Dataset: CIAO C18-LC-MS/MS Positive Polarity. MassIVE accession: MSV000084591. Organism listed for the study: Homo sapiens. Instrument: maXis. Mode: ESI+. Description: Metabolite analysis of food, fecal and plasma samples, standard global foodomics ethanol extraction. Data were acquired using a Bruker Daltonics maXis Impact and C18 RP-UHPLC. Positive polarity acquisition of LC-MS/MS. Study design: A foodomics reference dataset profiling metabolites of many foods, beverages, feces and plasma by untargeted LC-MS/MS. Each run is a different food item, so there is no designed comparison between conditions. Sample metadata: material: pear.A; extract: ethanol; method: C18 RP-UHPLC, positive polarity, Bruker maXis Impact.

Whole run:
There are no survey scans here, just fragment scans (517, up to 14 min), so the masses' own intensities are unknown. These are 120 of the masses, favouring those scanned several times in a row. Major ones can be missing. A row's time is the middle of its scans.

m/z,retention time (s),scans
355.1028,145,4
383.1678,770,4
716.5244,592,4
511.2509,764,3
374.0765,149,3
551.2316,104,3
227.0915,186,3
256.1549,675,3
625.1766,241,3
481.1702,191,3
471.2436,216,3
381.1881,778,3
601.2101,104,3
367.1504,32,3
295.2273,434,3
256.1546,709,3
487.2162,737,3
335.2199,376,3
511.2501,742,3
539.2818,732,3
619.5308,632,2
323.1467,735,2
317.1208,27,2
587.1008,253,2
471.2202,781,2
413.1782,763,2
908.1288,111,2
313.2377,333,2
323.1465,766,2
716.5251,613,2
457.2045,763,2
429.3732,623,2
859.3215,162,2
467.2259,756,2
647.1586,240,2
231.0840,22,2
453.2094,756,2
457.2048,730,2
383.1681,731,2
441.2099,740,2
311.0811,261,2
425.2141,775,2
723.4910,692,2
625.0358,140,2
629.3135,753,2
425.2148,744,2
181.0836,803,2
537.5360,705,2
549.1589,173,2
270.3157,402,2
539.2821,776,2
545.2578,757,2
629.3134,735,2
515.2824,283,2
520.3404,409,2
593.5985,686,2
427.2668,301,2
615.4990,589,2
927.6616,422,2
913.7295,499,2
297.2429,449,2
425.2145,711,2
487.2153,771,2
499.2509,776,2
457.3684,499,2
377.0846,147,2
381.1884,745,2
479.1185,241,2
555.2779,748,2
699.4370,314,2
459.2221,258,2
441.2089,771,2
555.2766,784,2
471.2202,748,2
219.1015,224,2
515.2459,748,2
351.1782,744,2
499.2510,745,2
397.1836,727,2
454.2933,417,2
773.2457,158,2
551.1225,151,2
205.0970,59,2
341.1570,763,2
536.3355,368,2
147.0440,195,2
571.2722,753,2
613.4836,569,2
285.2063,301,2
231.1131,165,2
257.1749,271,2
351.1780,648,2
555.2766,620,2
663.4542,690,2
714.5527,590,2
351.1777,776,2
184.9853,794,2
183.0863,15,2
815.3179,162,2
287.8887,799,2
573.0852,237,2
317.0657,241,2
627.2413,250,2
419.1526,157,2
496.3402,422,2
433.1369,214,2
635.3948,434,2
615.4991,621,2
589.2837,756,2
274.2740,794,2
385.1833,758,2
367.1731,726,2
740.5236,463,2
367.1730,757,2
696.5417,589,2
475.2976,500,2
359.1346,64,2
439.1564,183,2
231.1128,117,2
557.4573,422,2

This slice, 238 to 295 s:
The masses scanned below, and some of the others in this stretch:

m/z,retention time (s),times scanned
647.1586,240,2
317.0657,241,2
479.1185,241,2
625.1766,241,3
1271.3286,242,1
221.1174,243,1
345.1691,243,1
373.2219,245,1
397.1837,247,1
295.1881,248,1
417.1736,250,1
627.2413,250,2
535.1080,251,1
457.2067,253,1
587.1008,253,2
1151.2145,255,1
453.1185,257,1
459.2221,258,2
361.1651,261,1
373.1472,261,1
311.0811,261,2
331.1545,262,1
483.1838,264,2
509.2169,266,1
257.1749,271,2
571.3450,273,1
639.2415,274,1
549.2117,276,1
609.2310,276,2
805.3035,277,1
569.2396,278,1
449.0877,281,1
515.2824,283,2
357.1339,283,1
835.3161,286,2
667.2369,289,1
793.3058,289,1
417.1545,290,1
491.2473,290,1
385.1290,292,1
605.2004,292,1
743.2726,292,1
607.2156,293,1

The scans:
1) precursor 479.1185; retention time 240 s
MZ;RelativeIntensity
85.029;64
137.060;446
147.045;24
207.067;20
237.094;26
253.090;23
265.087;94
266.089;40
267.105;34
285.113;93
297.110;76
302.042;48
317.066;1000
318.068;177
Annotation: Ion formula probably C22H23O12+. Another ion of the same compound would help confirm this. Estimated probability 0.74.
Peak formulas, by exact mass:
  m/z 317.066 C16H13O7+ (C6H10O5 lost)
  m/z 285.113 C17H17O4+ (C5H6O8 lost)
  m/z 265.087 C17H13O3+
  m/z 85.029 C4H5O2+

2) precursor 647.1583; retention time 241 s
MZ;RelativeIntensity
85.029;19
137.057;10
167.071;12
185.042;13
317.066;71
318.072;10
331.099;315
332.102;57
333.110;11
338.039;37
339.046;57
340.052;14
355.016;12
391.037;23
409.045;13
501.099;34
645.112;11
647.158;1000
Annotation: Ion formula C28H32NaO16+; adduct and structure open. Estimated probability 0.99. Likely class: Flavonoids.
Peak formulas, by exact mass:
  m/z 647.158 precursor
  m/z 501.099 C22H22NaO12+ (C6H10O4 lost)
  m/z 391.037 C10H15O16+
  m/z 339.046 C16H12NaO7+
  m/z 338.039 C16H11NaO7+•
  m/z 331.099 C12H20NaO9+
  m/z 317.066 C16H13O7+
  m/z 185.042 C6H10NaO5+
  m/z 85.029 C4H5O2+

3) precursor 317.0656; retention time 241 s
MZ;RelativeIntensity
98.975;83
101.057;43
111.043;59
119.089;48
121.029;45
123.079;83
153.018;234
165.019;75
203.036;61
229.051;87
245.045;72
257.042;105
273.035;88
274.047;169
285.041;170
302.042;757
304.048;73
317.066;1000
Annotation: Ion formula C16H13O7+; adduct and structure open. Possibly formed in the source. Estimated probability 0.98.
Peak formulas, by exact mass:
  m/z 317.066 precursor
  m/z 302.042 C15H10O7+•
  m/z 274.047 C14H10O6+•
  m/z 245.045 C13H9O5+ (C3H4O2 lost)
  m/z 165.019 C8H5O4+ (C8H8O3 lost)
  m/z 153.018 C7H5O4+ (C9H8O3 lost)
  m/z 121.029 C7H5O2+ (C9H8O5 lost)

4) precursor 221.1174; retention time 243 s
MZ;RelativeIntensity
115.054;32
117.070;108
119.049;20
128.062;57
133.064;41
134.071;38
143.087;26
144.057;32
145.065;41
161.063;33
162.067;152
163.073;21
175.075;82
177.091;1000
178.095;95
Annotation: Ion formula C13H17O3+; adduct and structure open. Estimated probability 1.00.
Candidates, with the chance of each:
  COc1cc(CCC=O)cc2c1OC(C)C2 as [M+H]+ (17%)
  2-methoxy-6-(oxiran-2-ylmethyl)-4-prop-2-enylphenol, C=CCc1cc(CC2CO2)c(O)c(OC)c1 as [M+H]+ (6%)
  3-(2-hydroxy-3-methoxy-5-prop-2-enylphenyl)propane-1,2-diol, C=CCc1cc(CC(O)CO)c(O)c(OC)c1 as [M+H-H2O]+ (5%)
  something else (72%)
Peak formulas, by exact mass:
  m/z 177.091 C11H13O2+ (C2H4O lost)
  m/z 175.075 C11H11O2+ (C2H6O lost)
  m/z 162.067 C10H10O2+•
  m/z 145.065 C10H9O+ (C3H8O2 lost)
  m/z 133.064 C9H9O+ (C4H8O2 lost)
  m/z 117.070 C9H9+ (C4H8O3 lost)

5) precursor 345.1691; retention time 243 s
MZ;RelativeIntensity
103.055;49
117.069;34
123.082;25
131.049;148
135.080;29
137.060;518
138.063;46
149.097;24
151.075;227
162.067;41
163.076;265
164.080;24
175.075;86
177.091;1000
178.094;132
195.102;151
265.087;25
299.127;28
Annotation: C20H25O5+; most likely C20H24O5 as [M+H]+. No structure assigned. Estimated probability 0.92.
Peak formulas, by exact mass:
  m/z 195.102 C11H15O3+ (C9H10O2 lost)
  m/z 177.091 C11H13O2+ (C9H12O3 lost)
  m/z 175.075 C11H11O2+ (C9H14O3 lost)
  m/z 163.076 C10H11O2+ (C10H14O3 lost)
  m/z 151.075 C9H11O2+ (C11H14O3 lost)
  m/z 131.049 C9H7O+

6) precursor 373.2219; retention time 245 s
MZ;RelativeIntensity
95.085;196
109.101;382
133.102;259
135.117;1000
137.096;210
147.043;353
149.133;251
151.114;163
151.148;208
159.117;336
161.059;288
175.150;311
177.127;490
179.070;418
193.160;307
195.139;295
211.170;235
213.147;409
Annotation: C19H33O7+; most likely C19H32O7 as [M+H]+. No structure assigned. Estimated probability 0.96.
Peak formulas, by exact mass:
  m/z 211.170 C13H23O2+ (C6H10O5 lost)
  m/z 193.160 C13H21O+ (C6H12O6 lost)
  m/z 179.070 C10H11O3+
  m/z 177.127 C12H17O+ (C7H16O6 lost)
  m/z 161.059 C10H9O2+
  m/z 159.117 C12H15+
  m/z 151.148 C11H19+
  m/z 149.133 C11H17+
  m/z 147.043 C9H7O2+
  m/z 137.096 C9H13O+
  m/z 135.117 C10H15+
  m/z 133.102 C10H13+
  m/z 109.101 C8H13+
  m/z 95.085 C7H11+

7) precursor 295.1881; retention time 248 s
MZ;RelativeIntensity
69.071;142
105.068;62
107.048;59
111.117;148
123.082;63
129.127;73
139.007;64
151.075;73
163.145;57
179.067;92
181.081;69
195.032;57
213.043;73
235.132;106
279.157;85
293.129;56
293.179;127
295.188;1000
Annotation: Ion formula probably C15H28NaO4+.

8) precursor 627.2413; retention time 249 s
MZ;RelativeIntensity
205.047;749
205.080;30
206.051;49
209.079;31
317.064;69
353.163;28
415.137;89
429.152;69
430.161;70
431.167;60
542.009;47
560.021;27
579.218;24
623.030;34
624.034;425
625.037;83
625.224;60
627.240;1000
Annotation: Ion formula probably C31H40NaO12+. This scan alone may not settle the call. Estimated probability 0.74.
Peak formulas, by exact mass:
  m/z 627.240 precursor
  m/z 431.167 C21H28NaO8+ (C10H12O4 lost)
  m/z 429.152 C21H26NaO8+ (C10H14O4 lost)
  m/z 205.047 C9H10NaO4+

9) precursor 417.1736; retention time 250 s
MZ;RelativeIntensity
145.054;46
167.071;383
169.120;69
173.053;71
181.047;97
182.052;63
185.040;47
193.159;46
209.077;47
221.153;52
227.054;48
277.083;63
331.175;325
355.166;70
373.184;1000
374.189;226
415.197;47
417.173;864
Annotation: Ion formula probably C17H30NaO10+. Estimated probability 0.54.
Peak formulas, by exact mass:
  m/z 417.173 precursor
  m/z 373.184 C16H30NaO8+ (CO2 lost)
  m/z 331.175 C16H27O7+ (CH3NaO3 lost)
  m/z 227.054 C10H11O6+
  m/z 221.153 C14H21O2+
  m/z 193.159 C13H21O+
  m/z 181.047 C7H10NaO4+
  m/z 169.120 C8H18NaO2+
  m/z 167.071 C9H11O3+

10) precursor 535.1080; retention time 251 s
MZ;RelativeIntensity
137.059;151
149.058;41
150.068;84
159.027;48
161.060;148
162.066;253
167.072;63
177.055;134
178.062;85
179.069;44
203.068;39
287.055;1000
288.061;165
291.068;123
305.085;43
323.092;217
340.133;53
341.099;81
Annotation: C24H23O14+; most likely C24H22O14 as [M+H]+. No structure assigned. Estimated probability 0.78.
Candidates, with the chance of each:
  O=C(O)CC(=O)OCC1OC(Oc2cc3c(O)cc(O)cc3[o+]c2-c2ccc(O)c(O)c2)C(O)C(O)C1O as [M]+ (5%)
  Luteolin 7-O-(6''-malonylglucoside), O=C(O)CC(=O)OCC1OC(Oc2cc(O)c3c(=O)cc(-c4ccc(O)c(O)c4)oc3c2)C(O)C(O)C1O as [M+H]+ (5%)
  something else (90%)
Peak formulas, by exact mass:
  m/z 323.092 C19H15O5+
  m/z 287.055 C15H11O6+
  m/z 177.055 C10H9O3+
  m/z 161.060 C10H9O2+

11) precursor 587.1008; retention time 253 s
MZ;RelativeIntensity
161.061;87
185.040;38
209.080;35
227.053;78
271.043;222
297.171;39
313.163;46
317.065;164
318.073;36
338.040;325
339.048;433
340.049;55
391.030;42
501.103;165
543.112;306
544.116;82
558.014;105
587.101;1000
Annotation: Ion formula C25H24NaO15+; adduct and structure open. Estimated probability 0.99.
Peak formulas, by exact mass:
  m/z 587.101 precursor
  m/z 543.112 C24H24NaO13+ (CO2 lost)
  m/z 501.103 C24H21O12+ (CH3NaO3 lost)
  m/z 391.030 C17H11O11+ (C8H13NaO4 lost)
  m/z 339.048 C16H12NaO7+
  m/z 338.040 C16H11NaO7+•
  m/z 317.065 C16H13O7+
  m/z 271.043 C9H12NaO8+
  m/z 227.053 C8H12NaO6+

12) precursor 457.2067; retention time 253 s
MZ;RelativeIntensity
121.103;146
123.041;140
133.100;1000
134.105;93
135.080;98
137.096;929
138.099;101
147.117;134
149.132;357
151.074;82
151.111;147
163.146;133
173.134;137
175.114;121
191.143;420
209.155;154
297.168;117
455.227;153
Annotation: Ion formula C22H33O10+; adduct and structure open. This scan alone may not settle the call.

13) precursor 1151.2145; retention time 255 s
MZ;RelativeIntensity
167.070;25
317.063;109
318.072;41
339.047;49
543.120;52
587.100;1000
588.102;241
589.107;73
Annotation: Ion formula C50H48NaO30+; adduct and structure open. Another ion of the same compound would help confirm this. Much of the strong signal is not assigned to this ion.

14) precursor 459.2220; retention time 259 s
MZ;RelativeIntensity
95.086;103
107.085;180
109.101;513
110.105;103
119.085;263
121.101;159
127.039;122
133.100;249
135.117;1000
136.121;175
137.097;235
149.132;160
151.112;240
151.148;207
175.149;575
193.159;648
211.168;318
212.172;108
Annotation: [M+H]+ of C22H34O10; a weak lead is CC1=CC(=O)CC(C)(C)C1CCC(C)OC1OC(COC(=O)CC(=O)O)C(O)C(O)C1O or something close to it. Estimated probability 0.66. Likely class: Fatty Acyls.
Peak formulas, by exact mass:
  m/z 211.168 C13H23O2+
  m/z 193.159 C13H21O+
  m/z 175.149 C13H19+
  m/z 151.148 C11H19+
  m/z 151.112 C10H15O+
  m/z 149.132 C11H17+
  m/z 137.097 C9H13O+
  m/z 135.117 C10H15+
  m/z 127.039 C6H7O3+
  m/z 121.101 C9H13+
  m/z 119.085 C9H11+
  m/z 109.101 C8H13+
  m/z 107.085 C8H11+
  m/z 95.086 C7H11+

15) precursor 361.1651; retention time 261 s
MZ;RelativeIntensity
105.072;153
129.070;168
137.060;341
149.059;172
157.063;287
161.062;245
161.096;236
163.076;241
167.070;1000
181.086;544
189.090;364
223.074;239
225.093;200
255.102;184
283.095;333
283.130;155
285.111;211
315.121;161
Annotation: Ion formula C20H25O6+; adduct and structure open. Estimated probability 1.00.
Peak formulas, by exact mass:
  m/z 315.121 C18H19O5+ (C2H6O lost)
  m/z 285.111 C17H17O4+ (C3H8O2 lost)
  m/z 283.095 C17H15O4+
  m/z 255.102 C16H15O3+ (C4H10O3 lost)
  m/z 189.090 C12H13O2+ (C8H12O4 lost)
  m/z 181.086 C10H13O3+ (C10H12O3 lost)
  m/z 167.070 C9H11O3+ (C11H14O3 lost)
  m/z 163.076 C10H11O2+ (C10H14O4 lost)
  m/z 161.096 C11H13O+
  m/z 129.070 C10H9+

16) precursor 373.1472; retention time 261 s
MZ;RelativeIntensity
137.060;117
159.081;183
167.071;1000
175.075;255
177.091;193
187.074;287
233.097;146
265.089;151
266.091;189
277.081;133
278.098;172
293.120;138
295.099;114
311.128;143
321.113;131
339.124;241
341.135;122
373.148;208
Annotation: Losses from the precursor: C6H6 to 295.099.

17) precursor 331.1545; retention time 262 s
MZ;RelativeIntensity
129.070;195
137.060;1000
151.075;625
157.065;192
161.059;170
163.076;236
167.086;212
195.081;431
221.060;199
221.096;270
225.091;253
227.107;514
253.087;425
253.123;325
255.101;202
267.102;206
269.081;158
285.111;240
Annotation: Ion formula C19H23O5+; adduct and structure open. Estimated probability 1.00.
Peak formulas, by exact mass:
  m/z 269.081 C16H13O4+
  m/z 267.102 C17H15O3+
  m/z 255.101 C16H15O3+ (C3H8O2 lost)
  m/z 253.123 C17H17O2+ (C2H6O3 lost)
  m/z 253.087 C16H13O3+
  m/z 227.107 C15H15O2+ (C4H8O3 lost)
  m/z 225.091 C15H13O2+ (C4H10O3 lost)
  m/z 221.096 C16H13O+
  m/z 195.081 C14H11O+ (C5H12O4 lost)
  m/z 167.086 C13H11+ (C6H12O5 lost)
  m/z 161.059 C10H9O2+ (C9H14O3 lost)
  m/z 157.065 C11H9O+ (C8H14O4 lost)
  m/z 151.075 C9H11O2+ (C10H12O3 lost)
  m/z 129.070 C10H9+

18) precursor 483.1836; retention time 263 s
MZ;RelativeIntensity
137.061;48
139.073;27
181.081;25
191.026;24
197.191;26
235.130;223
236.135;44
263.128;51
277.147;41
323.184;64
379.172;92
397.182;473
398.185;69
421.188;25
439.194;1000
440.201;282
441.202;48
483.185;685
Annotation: C21H32NaO11+; most likely C21H32O11 as [M+Na]+. No structure assigned. Estimated probability 0.80.
Peak formulas, by exact mass:
  m/z 483.185 precursor
  m/z 439.194 C20H32NaO9+ (CO2 lost)
  m/z 397.182 C18H30NaO8+ (C3H2O3 lost)
  m/z 379.172 C18H28NaO7+ (C3H4O4 lost)
  m/z 263.128 C15H19O4+
  m/z 235.130 C12H20NaO3+

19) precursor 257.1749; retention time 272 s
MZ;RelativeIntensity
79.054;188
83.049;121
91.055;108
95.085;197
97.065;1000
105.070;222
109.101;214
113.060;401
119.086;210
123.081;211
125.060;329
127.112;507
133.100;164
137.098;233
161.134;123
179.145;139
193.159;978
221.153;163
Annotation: C14H25O4+; most likely C14H24O4 as [M+H]+. No structure assigned. Estimated probability 0.89.
Peak formulas, by exact mass:
  m/z 221.153 C14H21O2+ (2 H2O lost)
  m/z 193.159 C13H21O+ (CH2O2 + H2O lost)
  m/z 133.100 C10H13+
  m/z 127.112 C8H15O+ (C6H10O3 lost)
  m/z 125.060 C7H9O2+ (C7H16O2 lost)
  m/z 123.081 C8H11O+ (C6H14O3 lost)
  m/z 119.086 C9H11+
  m/z 113.060 C6H9O2+ (C8H16O2 lost)
  m/z 109.101 C8H13+ (C6H12O4 lost)
  m/z 105.070 C8H9+
  m/z 97.065 C6H9O+ (C8H16O3 lost)
  m/z 95.085 C7H11+ (C7H14O4 lost)
  m/z 91.055 C7H7+
  m/z 83.049 C5H7O+ (C9H18O3 lost)
  m/z 79.054 C6H7+ (C8H18O4 lost)

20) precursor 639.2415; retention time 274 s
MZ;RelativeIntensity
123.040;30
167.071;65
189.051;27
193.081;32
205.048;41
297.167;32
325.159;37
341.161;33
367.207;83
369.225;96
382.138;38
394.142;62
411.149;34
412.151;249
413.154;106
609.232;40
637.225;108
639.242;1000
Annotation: Ion formula probably C32H40NaO12+. Estimated probability 0.80.
Peak formulas, by exact mass:
  m/z 639.242 precursor
  m/z 609.232 C31H38NaO11+ (CH2O lost)
  m/z 394.142 C23H22O6+•
  m/z 382.138 C20H23NaO6+•
  m/z 367.207 C27H27O+
  m/z 341.161 C17H25O7+
  m/z 325.159 C24H21O+
  m/z 297.167 C14H26NaO5+
  m/z 205.048 C9H10NaO4+
  m/z 167.071 C9H11O3+

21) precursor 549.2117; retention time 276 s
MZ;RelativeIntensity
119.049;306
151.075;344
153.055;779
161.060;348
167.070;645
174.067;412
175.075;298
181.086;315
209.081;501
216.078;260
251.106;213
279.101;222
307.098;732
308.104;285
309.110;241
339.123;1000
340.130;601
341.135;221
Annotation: Ion formula probably C31H33O9+. Estimated probability 0.74.
Peak formulas, by exact mass:
  m/z 340.130 C20H20O5+•
  m/z 339.123 C20H19O5+
  m/z 307.098 C19H15O4+
  m/z 279.101 C18H15O3+
  m/z 251.106 C17H15O2+
  m/z 216.078 C13H12O3+•
  m/z 181.086 C10H13O3+
  m/z 175.075 C11H11O2+
  m/z 174.067 C11H10O2+•
  m/z 167.070 C9H11O3+
  m/z 161.060 C10H9O2+
  m/z 153.055 C8H9O3+
  m/z 151.075 C9H11O2+
  m/z 119.049 C8H7O+

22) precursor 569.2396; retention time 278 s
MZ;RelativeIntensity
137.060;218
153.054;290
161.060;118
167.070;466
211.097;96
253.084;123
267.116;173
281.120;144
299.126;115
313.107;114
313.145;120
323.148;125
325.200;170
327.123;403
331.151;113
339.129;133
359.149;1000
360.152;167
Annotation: Ion formula probably C31H37O10+. Estimated probability 0.53.
Peak formulas, by exact mass:
  m/z 359.149 C20H23O6+
  m/z 339.129 C13H23O10+
  m/z 327.123 C19H19O5+
  m/z 325.200 C18H29O5+
  m/z 323.148 C17H23O6+
  m/z 313.145 C19H21O4+
  m/z 313.107 C18H17O5+
  m/z 267.116 C21H15+
  m/z 211.097 C11H15O4+
  m/z 167.070 C9H11O3+
  m/z 161.060 C10H9O2+
  m/z 153.054 C8H9O3+

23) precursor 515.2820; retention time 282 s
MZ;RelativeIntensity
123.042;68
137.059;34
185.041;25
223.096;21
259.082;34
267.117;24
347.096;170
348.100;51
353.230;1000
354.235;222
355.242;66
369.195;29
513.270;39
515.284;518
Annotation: Ion formula probably C24H44NaO10+. Estimated probability 0.70.
Peak formulas, by exact mass:
  m/z 515.284 precursor
  m/z 353.230 C18H34NaO5+ (C6H10O5 lost)
  m/z 347.096 C12H20NaO10+ (C12H24 lost)

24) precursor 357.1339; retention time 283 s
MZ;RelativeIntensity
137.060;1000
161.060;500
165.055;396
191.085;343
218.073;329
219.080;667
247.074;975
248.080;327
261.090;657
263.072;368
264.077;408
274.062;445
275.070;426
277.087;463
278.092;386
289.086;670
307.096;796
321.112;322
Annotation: Ion formula C20H21O6+; adduct and structure open. Estimated probability 1.00.
Peak formulas, by exact mass:
  m/z 321.112 C20H17O4+ (2 H2O lost)
  m/z 307.096 C19H15O4+
  m/z 289.086 C19H13O3+
  m/z 277.087 C18H13O3+
  m/z 275.070 C18H11O3+
  m/z 274.062 C18H10O3+•
  m/z 263.072 C17H11O3+
  m/z 261.090 C18H13O2+
  m/z 247.074 C17H11O2+
  m/z 219.080 C16H11O+ (C4H10O5 lost)
  m/z 218.073 C16H10O+•
  m/z 191.085 C15H11+ (C5H10O6 lost)
  m/z 165.055 C9H9O3+ (C11H12O3 lost)
  m/z 161.060 C10H9O2+ (C10H12O4 lost)

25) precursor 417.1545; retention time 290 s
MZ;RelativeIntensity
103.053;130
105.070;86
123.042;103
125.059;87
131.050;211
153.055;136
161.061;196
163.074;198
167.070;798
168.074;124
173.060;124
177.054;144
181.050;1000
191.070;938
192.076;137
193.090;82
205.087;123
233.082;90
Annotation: Ion formula probably C22H25O8+. Estimated probability 0.84.
Peak formulas, by exact mass:
  m/z 233.082 C13H13O4+ (C9H12O4 lost)
  m/z 205.087 C12H13O3+
  m/z 191.070 C11H11O3+
  m/z 181.050 C9H9O4+
  m/z 177.054 C10H9O3+
  m/z 173.060 C11H9O2+
  m/z 167.070 C9H11O3+
  m/z 161.061 C10H9O2+
  m/z 153.055 C8H9O3+
  m/z 131.050 C9H7O+
  m/z 105.070 C8H9+

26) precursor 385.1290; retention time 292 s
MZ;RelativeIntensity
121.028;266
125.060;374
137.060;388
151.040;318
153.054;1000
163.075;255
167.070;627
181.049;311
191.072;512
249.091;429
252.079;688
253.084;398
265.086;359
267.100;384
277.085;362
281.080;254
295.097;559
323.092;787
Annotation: Reads as calcium adduct ion (CaC18H26O5Na+). Estimated probability 0.63.

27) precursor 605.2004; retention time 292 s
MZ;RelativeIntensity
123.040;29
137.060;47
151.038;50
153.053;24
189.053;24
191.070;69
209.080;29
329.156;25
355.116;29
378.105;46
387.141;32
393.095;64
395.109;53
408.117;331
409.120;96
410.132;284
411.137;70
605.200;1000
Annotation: C31H34NaO11+; most likely C31H34O11 as [M+Na]+. No structure assigned. Estimated probability 0.91.
Candidates for C31H34O11 [M+Na]+, with the chance of each:
  buddlenol A, COc1cc(C(O)C(CO)Oc2c(OC)cc(C3Oc4c(OC)cc(C=CC=O)cc4C3CO)cc2OC)ccc1O (28%)
  COc1cc(C(=O)C(CO)Oc2c(OC)cc(C3OCC4C(c5ccc(O)c(OC)c5)OCC34)cc2OC)ccc1O (in silico) (4%)
  something else (68%)
Peak formulas, by exact mass:
  m/z 605.200 precursor
  m/z 410.132 C21H23NaO7+•
  m/z 408.117 C21H21NaO7+•
  m/z 395.109 C20H20NaO7+
  m/z 387.141 C19H24NaO7+
  m/z 191.070 C11H11O3+
  m/z 189.053 C9H10NaO3+
  m/z 153.053 C6H10NaO3+
  m/z 151.038 C8H7O3+

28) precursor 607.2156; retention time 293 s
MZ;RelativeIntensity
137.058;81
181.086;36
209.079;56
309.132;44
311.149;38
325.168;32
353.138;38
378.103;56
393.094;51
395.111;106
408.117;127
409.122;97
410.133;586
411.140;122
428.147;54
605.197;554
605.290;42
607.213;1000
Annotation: C31H36NaO11+; most likely C31H36O11 as [M+Na]+. No structure assigned. Estimated probability 0.95.
Candidates for C31H36O11 [M+Na]+, with the chance of each:
  buddlenol B, COc1cc(C(O)C(CO)Oc2c(OC)cc(C3Oc4c(OC)cc(C=CCO)cc4C3CO)cc2OC)ccc1O (28%)
  COc1cc(C(O)C(OC)Oc2c(OC)cc(C3OCC4C(c5ccc(O)c(OC)c5)OCC34)cc2OC)ccc1O (8%)
  Hedyotol C, COc1cc(C(O)C(CO)Oc2c(OC)cc(C3OCC4C(c5ccc(O)c(OC)c5)OCC34)cc2OC)ccc1O (8%)
  Ficusesquilignan A, COc1cc(C(O)C(CO)Oc2ccc(C3OCC4C(c5cc(OC)c(O)c(OC)c5)OCC34)cc2OC)ccc1O (7%)
  something else (49%)
Peak formulas, by exact mass:
  m/z 607.213 precursor
  m/z 411.140 C21H24NaO7+ (C10H12O4 lost)
  m/z 410.133 C21H23NaO7+•
  m/z 408.117 C21H21NaO7+•
  m/z 393.094 C20H18NaO7+
  m/z 311.149 C16H23O6+
  m/z 181.086 C10H13O3+

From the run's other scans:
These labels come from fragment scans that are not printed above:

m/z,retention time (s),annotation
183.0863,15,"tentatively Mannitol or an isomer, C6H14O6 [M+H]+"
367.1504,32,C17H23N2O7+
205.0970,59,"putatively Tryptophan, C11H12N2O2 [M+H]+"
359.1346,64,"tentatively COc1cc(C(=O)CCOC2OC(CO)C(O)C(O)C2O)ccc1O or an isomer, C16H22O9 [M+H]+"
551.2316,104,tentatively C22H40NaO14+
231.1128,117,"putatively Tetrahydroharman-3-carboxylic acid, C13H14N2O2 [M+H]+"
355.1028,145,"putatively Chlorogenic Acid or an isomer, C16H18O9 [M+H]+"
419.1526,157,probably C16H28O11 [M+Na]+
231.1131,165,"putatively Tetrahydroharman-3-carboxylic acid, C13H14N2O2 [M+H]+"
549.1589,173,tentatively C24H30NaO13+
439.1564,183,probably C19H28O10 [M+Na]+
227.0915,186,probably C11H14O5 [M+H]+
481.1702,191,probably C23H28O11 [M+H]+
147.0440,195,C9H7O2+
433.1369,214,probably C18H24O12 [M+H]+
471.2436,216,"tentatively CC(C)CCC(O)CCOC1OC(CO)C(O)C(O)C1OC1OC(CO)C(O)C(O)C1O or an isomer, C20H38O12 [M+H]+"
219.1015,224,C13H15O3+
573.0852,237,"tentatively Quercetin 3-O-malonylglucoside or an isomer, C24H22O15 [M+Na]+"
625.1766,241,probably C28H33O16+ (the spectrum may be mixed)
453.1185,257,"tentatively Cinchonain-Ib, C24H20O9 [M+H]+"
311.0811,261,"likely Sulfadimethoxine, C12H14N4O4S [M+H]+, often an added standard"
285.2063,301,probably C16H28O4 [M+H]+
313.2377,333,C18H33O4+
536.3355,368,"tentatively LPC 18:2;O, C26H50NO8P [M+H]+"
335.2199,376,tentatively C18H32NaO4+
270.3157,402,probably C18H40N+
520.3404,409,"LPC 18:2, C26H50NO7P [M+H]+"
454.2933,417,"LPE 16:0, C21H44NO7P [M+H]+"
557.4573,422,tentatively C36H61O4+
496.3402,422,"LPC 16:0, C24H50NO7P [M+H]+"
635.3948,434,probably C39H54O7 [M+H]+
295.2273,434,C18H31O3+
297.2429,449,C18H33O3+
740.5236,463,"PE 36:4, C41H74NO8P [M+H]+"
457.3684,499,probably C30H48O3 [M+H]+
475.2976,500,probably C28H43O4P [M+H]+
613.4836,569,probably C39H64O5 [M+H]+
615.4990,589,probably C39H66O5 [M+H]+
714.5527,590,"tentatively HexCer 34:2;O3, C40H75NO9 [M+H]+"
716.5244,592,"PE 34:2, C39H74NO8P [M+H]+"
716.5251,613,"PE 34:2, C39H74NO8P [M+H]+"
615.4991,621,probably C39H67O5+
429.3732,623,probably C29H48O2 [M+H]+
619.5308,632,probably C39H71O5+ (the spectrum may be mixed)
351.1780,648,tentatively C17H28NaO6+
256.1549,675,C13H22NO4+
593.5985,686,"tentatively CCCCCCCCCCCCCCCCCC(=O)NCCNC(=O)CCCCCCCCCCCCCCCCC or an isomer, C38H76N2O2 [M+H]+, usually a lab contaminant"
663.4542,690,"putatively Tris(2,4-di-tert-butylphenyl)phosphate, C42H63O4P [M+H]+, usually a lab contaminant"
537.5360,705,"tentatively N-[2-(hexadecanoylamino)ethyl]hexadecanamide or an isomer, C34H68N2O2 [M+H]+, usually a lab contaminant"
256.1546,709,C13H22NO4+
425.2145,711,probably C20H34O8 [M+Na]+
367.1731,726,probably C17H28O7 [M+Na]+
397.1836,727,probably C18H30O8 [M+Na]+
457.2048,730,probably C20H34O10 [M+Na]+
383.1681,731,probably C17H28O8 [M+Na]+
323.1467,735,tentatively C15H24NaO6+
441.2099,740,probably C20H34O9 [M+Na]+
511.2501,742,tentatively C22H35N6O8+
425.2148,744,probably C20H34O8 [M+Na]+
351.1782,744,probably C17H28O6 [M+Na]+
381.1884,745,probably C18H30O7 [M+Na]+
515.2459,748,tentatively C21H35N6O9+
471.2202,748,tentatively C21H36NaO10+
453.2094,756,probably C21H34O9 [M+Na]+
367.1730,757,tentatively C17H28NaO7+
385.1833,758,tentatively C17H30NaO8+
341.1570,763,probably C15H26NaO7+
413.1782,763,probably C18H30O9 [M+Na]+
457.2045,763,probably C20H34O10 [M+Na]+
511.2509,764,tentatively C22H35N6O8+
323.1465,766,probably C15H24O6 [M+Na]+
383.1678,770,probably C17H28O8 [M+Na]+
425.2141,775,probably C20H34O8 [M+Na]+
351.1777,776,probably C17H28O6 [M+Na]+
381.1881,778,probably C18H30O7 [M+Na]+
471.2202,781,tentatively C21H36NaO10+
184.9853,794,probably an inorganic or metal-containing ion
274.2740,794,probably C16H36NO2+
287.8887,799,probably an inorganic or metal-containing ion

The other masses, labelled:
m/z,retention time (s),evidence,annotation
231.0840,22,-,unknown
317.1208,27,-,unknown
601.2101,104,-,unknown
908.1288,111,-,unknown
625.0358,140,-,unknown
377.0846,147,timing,probably [M+Na]+ of the molecule that gives 355.1028 (putatively Chlorogenic Acid or an isomer)
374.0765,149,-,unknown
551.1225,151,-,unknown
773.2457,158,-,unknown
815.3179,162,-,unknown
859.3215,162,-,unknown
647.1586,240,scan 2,C28H32NaO16+
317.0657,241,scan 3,probably C16H13O7+
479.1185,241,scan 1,tentatively C22H23O12+
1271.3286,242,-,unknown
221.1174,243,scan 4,C13H17O3+
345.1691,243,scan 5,probably C20H24O5 [M+H]+
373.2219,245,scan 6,probably C19H32O7 [M+H]+
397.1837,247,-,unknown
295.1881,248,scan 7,tentatively C15H28NaO4+
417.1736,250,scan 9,tentatively C17H30NaO10+
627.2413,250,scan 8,tentatively C31H40NaO12+
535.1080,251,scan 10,probably C24H22O14 [M+H]+
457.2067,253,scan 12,probably C22H33O10+
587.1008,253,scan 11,C25H24NaO15+
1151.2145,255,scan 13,probably C50H48NaO30+ (the spectrum may be mixed)
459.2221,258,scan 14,"tentatively CC1=CC(=O)CC(C)(C)C1CCC(C)OC1OC(COC(=O)CC(=O)O)C(O)C(O)C1O or an isomer, C22H34O10 [M+H]+"
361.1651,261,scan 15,C20H25O6+
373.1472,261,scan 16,unknown
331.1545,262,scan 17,C19H23O5+
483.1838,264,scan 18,probably C21H32O11 [M+Na]+
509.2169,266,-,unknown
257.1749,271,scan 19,probably C14H24O4 [M+H]+
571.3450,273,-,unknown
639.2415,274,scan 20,tentatively C32H40NaO12+
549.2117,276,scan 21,tentatively C31H33O9+
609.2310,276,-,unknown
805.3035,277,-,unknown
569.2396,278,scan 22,tentatively C31H37O10+
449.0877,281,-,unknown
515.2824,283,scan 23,tentatively C24H44NaO10+
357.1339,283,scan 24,C20H21O6+
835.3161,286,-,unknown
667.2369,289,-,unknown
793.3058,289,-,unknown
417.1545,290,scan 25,tentatively C22H25O8+
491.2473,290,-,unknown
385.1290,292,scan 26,probably a calcium adduct ion
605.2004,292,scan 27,probably C31H34O11 [M+Na]+
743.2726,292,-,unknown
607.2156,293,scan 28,probably C31H36O11 [M+Na]+
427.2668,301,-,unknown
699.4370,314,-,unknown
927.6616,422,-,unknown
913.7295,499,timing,probably [2M+H]+ of the molecule that gives 457.3684 (C30H48O3)
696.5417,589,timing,probably [M+H-H2O]+ of the molecule that gives 714.5527 (tentatively HexCer 34:2;O3)
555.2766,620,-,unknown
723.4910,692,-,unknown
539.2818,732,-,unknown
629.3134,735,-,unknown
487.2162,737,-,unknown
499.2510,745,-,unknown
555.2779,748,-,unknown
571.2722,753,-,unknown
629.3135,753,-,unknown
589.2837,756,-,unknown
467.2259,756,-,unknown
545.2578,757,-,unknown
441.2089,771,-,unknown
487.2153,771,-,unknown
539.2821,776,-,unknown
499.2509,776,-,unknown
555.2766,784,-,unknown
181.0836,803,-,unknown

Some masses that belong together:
- At 145 s, 2 masses probably come from one molecule, putatively Chlorogenic Acid or an isomer (C16H18O9): 355.1028 [M+H]+ and 377.0846 [M+Na]+.
- At 499 s, 2 masses probably come from one molecule, C30H48O3: 457.3684 [M+H]+ and 913.7295 [2M+H]+.
- At 590 s, 2 masses probably come from one molecule, tentatively HexCer 34:2;O3 (C40H75NO9): 714.5527 [M+H]+ and 696.5417 [M+H-H2O]+.